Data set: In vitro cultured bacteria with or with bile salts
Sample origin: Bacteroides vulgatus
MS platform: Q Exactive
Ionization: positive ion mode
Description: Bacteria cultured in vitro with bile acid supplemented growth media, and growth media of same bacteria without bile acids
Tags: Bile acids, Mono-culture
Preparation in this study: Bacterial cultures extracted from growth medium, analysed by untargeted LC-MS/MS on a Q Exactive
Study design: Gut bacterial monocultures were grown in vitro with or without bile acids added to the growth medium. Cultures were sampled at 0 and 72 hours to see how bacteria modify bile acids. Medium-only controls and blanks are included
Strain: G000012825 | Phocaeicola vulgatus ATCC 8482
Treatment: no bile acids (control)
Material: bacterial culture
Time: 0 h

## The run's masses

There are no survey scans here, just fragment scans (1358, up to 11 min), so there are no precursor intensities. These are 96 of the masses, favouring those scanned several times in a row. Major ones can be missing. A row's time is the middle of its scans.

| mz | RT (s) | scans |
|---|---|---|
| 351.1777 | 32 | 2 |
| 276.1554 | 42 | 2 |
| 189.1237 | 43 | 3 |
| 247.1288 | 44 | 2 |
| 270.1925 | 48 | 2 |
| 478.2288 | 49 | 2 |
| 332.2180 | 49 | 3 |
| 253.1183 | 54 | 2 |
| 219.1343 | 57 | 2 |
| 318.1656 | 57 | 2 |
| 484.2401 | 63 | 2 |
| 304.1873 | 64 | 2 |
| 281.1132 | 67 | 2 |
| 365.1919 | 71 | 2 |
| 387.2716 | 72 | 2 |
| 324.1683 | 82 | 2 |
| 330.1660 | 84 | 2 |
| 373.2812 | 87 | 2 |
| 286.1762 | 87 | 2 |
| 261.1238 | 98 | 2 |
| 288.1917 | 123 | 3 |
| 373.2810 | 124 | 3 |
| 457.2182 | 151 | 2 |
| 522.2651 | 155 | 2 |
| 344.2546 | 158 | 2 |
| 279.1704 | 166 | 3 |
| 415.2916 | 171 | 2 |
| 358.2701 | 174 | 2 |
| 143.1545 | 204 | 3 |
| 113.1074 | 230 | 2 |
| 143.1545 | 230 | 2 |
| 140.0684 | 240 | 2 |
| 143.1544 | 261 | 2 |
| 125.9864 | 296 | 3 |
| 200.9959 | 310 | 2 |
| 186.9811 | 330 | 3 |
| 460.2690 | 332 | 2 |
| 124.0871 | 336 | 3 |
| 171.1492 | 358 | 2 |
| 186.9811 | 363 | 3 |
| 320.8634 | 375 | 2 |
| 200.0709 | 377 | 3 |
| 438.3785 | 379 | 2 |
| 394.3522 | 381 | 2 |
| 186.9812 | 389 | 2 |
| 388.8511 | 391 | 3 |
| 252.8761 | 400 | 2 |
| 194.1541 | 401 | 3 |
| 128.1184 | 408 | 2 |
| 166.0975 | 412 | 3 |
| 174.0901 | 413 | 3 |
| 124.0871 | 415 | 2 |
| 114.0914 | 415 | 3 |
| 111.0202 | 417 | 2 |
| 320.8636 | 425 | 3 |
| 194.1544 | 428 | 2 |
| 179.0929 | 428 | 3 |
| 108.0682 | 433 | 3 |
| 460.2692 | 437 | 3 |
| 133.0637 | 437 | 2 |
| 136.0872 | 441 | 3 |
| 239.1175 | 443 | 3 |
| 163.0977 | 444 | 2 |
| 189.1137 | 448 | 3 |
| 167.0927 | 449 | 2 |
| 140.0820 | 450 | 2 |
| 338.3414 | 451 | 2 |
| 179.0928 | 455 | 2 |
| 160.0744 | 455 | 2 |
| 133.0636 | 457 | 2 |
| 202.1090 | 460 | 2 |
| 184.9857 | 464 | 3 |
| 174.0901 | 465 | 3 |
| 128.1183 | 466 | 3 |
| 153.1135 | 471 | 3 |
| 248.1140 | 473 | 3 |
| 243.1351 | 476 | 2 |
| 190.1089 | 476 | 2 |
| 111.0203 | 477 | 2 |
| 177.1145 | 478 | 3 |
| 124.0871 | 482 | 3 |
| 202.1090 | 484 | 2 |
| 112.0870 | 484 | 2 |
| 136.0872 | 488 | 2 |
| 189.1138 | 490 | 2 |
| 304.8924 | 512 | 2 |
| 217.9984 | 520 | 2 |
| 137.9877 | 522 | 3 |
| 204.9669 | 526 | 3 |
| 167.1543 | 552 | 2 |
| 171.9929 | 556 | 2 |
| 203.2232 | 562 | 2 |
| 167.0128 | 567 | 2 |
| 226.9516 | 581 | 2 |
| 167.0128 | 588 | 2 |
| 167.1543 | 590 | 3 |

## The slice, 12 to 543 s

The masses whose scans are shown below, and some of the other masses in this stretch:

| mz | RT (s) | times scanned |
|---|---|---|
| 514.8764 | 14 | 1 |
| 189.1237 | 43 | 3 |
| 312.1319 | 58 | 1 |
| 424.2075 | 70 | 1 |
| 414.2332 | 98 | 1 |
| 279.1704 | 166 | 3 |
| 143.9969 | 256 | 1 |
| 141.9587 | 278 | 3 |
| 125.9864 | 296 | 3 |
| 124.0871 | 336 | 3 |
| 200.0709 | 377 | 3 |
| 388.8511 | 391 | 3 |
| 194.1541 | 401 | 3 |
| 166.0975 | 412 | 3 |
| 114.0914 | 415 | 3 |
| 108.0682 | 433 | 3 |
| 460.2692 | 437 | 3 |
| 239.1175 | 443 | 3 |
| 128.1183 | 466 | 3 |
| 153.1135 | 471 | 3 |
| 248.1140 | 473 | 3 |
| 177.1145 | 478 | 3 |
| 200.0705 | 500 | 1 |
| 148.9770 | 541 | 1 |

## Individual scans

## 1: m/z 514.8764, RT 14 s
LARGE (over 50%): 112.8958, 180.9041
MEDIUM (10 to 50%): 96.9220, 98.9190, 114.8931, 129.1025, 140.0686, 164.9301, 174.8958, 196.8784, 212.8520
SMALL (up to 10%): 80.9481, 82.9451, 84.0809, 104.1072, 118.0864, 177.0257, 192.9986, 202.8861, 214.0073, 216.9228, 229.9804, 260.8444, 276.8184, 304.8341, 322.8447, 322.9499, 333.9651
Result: Likely inorganic or metal-containing ion. Estimated probability 0.65.

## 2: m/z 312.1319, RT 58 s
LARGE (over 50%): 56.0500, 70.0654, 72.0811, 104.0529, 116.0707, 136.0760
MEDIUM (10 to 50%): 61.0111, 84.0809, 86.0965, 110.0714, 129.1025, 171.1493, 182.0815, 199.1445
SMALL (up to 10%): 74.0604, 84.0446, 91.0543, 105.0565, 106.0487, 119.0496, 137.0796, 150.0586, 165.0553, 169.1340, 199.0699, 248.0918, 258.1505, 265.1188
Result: Best ion formula, uncertain: C12H23KN3O4+. Another ion of the same compound would help confirm this. Estimated probability 0.70.
Peaks: 199.1445 C10H19N2O2+; 182.0815 C9H12NO3+; 171.1493 C9H19N2O+; 169.1340 C9H17N2O+; 165.0553 C9H9O3+; 136.0760 C8H10NO+; 129.1025 C6H13N2O+; 119.0496 C8H7O+; 116.0707 C5H10NO2+; 110.0714 C5H8N3+; 86.0965 C5H12N+; 84.0809 C5H10N+; 84.0446 C4H6NO+; 72.0811 C4H10N+; 70.0654 C4H8N+; 56.0500 C3H6N+

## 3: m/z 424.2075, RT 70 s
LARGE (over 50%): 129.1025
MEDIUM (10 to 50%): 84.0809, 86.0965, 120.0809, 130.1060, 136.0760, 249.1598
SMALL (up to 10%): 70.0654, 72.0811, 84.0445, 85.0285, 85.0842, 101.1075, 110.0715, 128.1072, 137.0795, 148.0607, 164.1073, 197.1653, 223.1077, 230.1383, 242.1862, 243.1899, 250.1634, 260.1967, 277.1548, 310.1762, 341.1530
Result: Tentatively Ile-Tyr-Glu, CCC(C)C(N)C(=O)NC(Cc1ccc(O)cc1)C(=O)NC(CCC(=O)O)C(=O)O or a related isomer (C20H29N3O7, [M+H]+). Estimated probability 0.52.
Structure candidates for C20H29N3O7 [M+H]+, most likely first: Ile-Tyr-Glu, CCC(C)C(N)C(=O)NC(Cc1ccc(O)cc1)C(=O)NC(CCC(=O)O)C(=O)O, p=43%; Leu-Tyr-Glu, CC(C)CC(N)C(=O)NC(Cc1ccc(O)cc1)C(=O)NC(CCC(=O)O)C(=O)O, p=7%; something else, p=50%
Peaks: 249.1598 C14H21N2O2+; 242.1862 C12H24N3O2+; 136.0760 C8H10NO+; 129.1025 C6H13N2O+; 128.1072 C7H14NO+; 120.0809 C8H10N+; 110.0715 C5H8N3+; 86.0965 C5H12N+; 84.0809 C5H10N+; 72.0811 C4H10N+; 70.0654 C4H8N+

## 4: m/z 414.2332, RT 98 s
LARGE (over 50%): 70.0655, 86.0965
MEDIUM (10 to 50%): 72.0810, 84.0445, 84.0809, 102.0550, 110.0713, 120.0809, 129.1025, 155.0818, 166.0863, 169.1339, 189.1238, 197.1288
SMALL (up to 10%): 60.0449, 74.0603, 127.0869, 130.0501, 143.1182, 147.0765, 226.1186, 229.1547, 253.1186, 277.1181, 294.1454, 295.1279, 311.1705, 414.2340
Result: Best ion formula, uncertain: C18H32N5O6+. This scan alone may not settle the call. Estimated probability 0.70.
Peaks: 414.2340 C18H32N5O6+ precursor; 311.1705 C14H23N4O4+; 294.1454 C14H20N3O4+; 253.1186 C12H17N2O4+; 229.1547 C11H21N2O3+; 226.1186 C10H16N3O3+; 197.1288 C10H17N2O2+; 189.1238 C8H17N2O3+; 169.1339 C9H17N2O+; 166.0863 C9H12NO2+; 155.0818 C7H11N2O2+; 147.0765 C5H11N2O3+; 143.1182 C7H15N2O+; 130.0501 C5H8NO3+; 129.1025 C6H13N2O+; 127.0869 C6H11N2O+; 120.0809 C8H10N+; 110.0713 C5H8N3+; 102.0550 C4H8NO2+; 86.0965 C5H12N+; 84.0809 C5H10N+; 84.0445 C4H6NO+; 74.0603 C3H8NO+; 72.0810 C4H10N+; 70.0655 C4H8N+; 60.0449 C2H6NO+

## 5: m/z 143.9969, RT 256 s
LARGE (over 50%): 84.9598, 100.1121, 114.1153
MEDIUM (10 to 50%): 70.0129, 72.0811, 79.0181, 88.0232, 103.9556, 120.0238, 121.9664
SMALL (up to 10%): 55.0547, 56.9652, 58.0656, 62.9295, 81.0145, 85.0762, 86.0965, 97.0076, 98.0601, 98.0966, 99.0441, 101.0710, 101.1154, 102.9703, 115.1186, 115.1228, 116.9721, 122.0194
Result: Fragments with one fitting formula: 79.0181 C5H3O+.

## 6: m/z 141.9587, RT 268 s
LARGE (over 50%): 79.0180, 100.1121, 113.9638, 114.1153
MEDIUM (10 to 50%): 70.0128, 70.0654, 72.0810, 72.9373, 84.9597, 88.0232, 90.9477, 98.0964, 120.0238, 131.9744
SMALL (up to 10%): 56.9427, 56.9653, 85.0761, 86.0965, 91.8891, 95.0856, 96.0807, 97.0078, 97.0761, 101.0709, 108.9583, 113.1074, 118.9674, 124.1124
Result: Mass differences fit CO to 113.9638.

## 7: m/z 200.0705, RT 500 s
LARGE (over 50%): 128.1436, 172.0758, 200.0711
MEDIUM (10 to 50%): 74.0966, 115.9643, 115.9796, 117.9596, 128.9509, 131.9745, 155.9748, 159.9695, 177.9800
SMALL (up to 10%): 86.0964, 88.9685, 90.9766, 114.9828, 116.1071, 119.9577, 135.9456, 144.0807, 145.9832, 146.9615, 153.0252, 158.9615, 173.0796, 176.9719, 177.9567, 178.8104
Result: Best ion formula, uncertain: C12H10NO2+. The call may need more than this one scan. Some main peaks are unassigned, so the spectrum may be mixed.

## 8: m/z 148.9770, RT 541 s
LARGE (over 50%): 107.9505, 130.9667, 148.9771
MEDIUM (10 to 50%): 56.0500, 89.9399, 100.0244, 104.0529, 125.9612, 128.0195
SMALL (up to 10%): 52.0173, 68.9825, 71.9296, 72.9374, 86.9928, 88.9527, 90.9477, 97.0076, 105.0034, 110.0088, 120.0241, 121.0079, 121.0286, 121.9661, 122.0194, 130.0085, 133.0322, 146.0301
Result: Likely inorganic or metal-containing ion. Estimated probability 0.80.

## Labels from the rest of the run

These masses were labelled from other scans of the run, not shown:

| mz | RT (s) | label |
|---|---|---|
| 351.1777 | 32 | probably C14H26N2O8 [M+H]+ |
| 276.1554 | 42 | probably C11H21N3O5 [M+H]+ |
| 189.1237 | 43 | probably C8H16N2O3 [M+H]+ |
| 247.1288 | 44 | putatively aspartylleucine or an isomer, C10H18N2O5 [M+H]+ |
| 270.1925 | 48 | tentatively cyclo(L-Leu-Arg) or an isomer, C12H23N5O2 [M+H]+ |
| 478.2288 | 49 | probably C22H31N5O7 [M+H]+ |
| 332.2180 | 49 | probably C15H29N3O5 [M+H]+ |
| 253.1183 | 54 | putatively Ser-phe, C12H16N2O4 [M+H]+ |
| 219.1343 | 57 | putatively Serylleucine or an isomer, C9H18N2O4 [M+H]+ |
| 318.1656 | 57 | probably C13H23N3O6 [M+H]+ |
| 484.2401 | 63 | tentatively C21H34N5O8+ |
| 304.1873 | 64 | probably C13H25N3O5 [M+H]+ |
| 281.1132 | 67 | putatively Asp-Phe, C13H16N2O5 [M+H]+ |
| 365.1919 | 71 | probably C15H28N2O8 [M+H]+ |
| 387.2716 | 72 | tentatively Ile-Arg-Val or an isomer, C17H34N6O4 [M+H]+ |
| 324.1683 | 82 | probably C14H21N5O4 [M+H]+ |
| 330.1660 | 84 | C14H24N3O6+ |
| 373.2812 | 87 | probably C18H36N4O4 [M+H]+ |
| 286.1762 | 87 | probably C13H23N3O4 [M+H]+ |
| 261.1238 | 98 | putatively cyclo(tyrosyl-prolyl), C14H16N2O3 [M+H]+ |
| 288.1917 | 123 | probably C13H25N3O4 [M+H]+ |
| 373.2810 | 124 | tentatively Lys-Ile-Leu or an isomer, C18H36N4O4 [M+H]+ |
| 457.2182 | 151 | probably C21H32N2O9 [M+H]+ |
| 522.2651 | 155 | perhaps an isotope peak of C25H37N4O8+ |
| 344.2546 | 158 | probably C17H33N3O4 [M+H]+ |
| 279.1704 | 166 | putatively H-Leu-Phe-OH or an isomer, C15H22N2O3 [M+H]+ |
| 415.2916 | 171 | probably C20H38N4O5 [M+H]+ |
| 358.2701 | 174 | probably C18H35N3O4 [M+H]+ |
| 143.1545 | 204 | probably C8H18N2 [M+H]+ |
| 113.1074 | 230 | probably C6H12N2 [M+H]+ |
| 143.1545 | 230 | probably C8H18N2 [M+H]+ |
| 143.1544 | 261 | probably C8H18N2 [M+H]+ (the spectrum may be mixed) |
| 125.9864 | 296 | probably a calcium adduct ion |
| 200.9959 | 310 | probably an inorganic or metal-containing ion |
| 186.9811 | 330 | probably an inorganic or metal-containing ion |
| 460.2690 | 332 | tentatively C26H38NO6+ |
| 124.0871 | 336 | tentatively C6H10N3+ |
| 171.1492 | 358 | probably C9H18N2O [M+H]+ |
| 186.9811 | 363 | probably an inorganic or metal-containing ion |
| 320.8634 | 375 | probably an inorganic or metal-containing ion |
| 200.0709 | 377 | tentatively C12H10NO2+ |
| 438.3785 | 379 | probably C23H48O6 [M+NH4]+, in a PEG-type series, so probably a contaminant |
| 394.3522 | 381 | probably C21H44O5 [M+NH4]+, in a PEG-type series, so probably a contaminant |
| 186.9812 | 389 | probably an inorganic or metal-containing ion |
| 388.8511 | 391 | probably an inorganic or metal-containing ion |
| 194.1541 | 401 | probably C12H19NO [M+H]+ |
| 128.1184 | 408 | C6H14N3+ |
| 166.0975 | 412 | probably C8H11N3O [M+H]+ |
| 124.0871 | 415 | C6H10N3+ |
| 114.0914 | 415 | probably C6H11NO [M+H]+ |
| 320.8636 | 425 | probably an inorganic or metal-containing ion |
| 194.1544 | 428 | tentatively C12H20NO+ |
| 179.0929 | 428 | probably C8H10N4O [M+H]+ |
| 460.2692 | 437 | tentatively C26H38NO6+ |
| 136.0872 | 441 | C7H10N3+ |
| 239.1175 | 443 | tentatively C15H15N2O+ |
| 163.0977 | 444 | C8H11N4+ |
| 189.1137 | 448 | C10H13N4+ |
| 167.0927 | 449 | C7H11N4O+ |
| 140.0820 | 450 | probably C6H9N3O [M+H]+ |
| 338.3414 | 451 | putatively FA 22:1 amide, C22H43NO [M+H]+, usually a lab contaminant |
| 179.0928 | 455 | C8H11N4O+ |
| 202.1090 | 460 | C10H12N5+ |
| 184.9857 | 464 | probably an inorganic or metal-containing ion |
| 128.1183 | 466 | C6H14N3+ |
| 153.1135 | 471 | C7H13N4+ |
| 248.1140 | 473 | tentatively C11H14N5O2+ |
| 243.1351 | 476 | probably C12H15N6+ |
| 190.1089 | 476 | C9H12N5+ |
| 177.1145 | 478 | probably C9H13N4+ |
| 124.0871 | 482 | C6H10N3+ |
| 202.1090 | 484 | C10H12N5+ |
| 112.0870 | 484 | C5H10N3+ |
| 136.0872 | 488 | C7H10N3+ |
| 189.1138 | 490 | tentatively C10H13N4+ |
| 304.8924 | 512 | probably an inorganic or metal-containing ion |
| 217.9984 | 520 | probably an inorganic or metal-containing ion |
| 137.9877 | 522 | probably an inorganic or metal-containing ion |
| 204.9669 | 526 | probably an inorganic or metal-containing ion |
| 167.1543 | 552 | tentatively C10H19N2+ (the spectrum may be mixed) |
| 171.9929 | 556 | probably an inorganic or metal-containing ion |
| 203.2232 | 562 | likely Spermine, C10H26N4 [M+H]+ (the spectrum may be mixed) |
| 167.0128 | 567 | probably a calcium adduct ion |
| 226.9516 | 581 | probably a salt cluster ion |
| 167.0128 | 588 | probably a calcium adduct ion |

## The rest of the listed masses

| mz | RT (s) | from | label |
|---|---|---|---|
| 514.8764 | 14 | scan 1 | probably an inorganic or metal-containing ion |
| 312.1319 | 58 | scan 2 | tentatively C12H23KN3O4+ |
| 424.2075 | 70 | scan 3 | tentatively Ile-Tyr-Glu or an isomer, C20H29N3O7 [M+H]+ |
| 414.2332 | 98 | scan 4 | tentatively C18H32N5O6+ |
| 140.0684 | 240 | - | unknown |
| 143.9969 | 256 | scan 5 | unknown |
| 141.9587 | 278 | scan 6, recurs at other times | unknown (perhaps background, or a peak's tail) |
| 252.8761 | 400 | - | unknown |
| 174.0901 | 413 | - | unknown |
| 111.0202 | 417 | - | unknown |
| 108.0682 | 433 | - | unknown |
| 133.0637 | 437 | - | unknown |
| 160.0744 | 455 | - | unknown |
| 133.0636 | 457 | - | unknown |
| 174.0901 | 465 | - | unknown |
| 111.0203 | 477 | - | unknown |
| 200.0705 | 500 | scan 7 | tentatively C12H10NO2+ (the spectrum may be mixed) |
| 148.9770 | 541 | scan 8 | probably an inorganic or metal-containing ion |
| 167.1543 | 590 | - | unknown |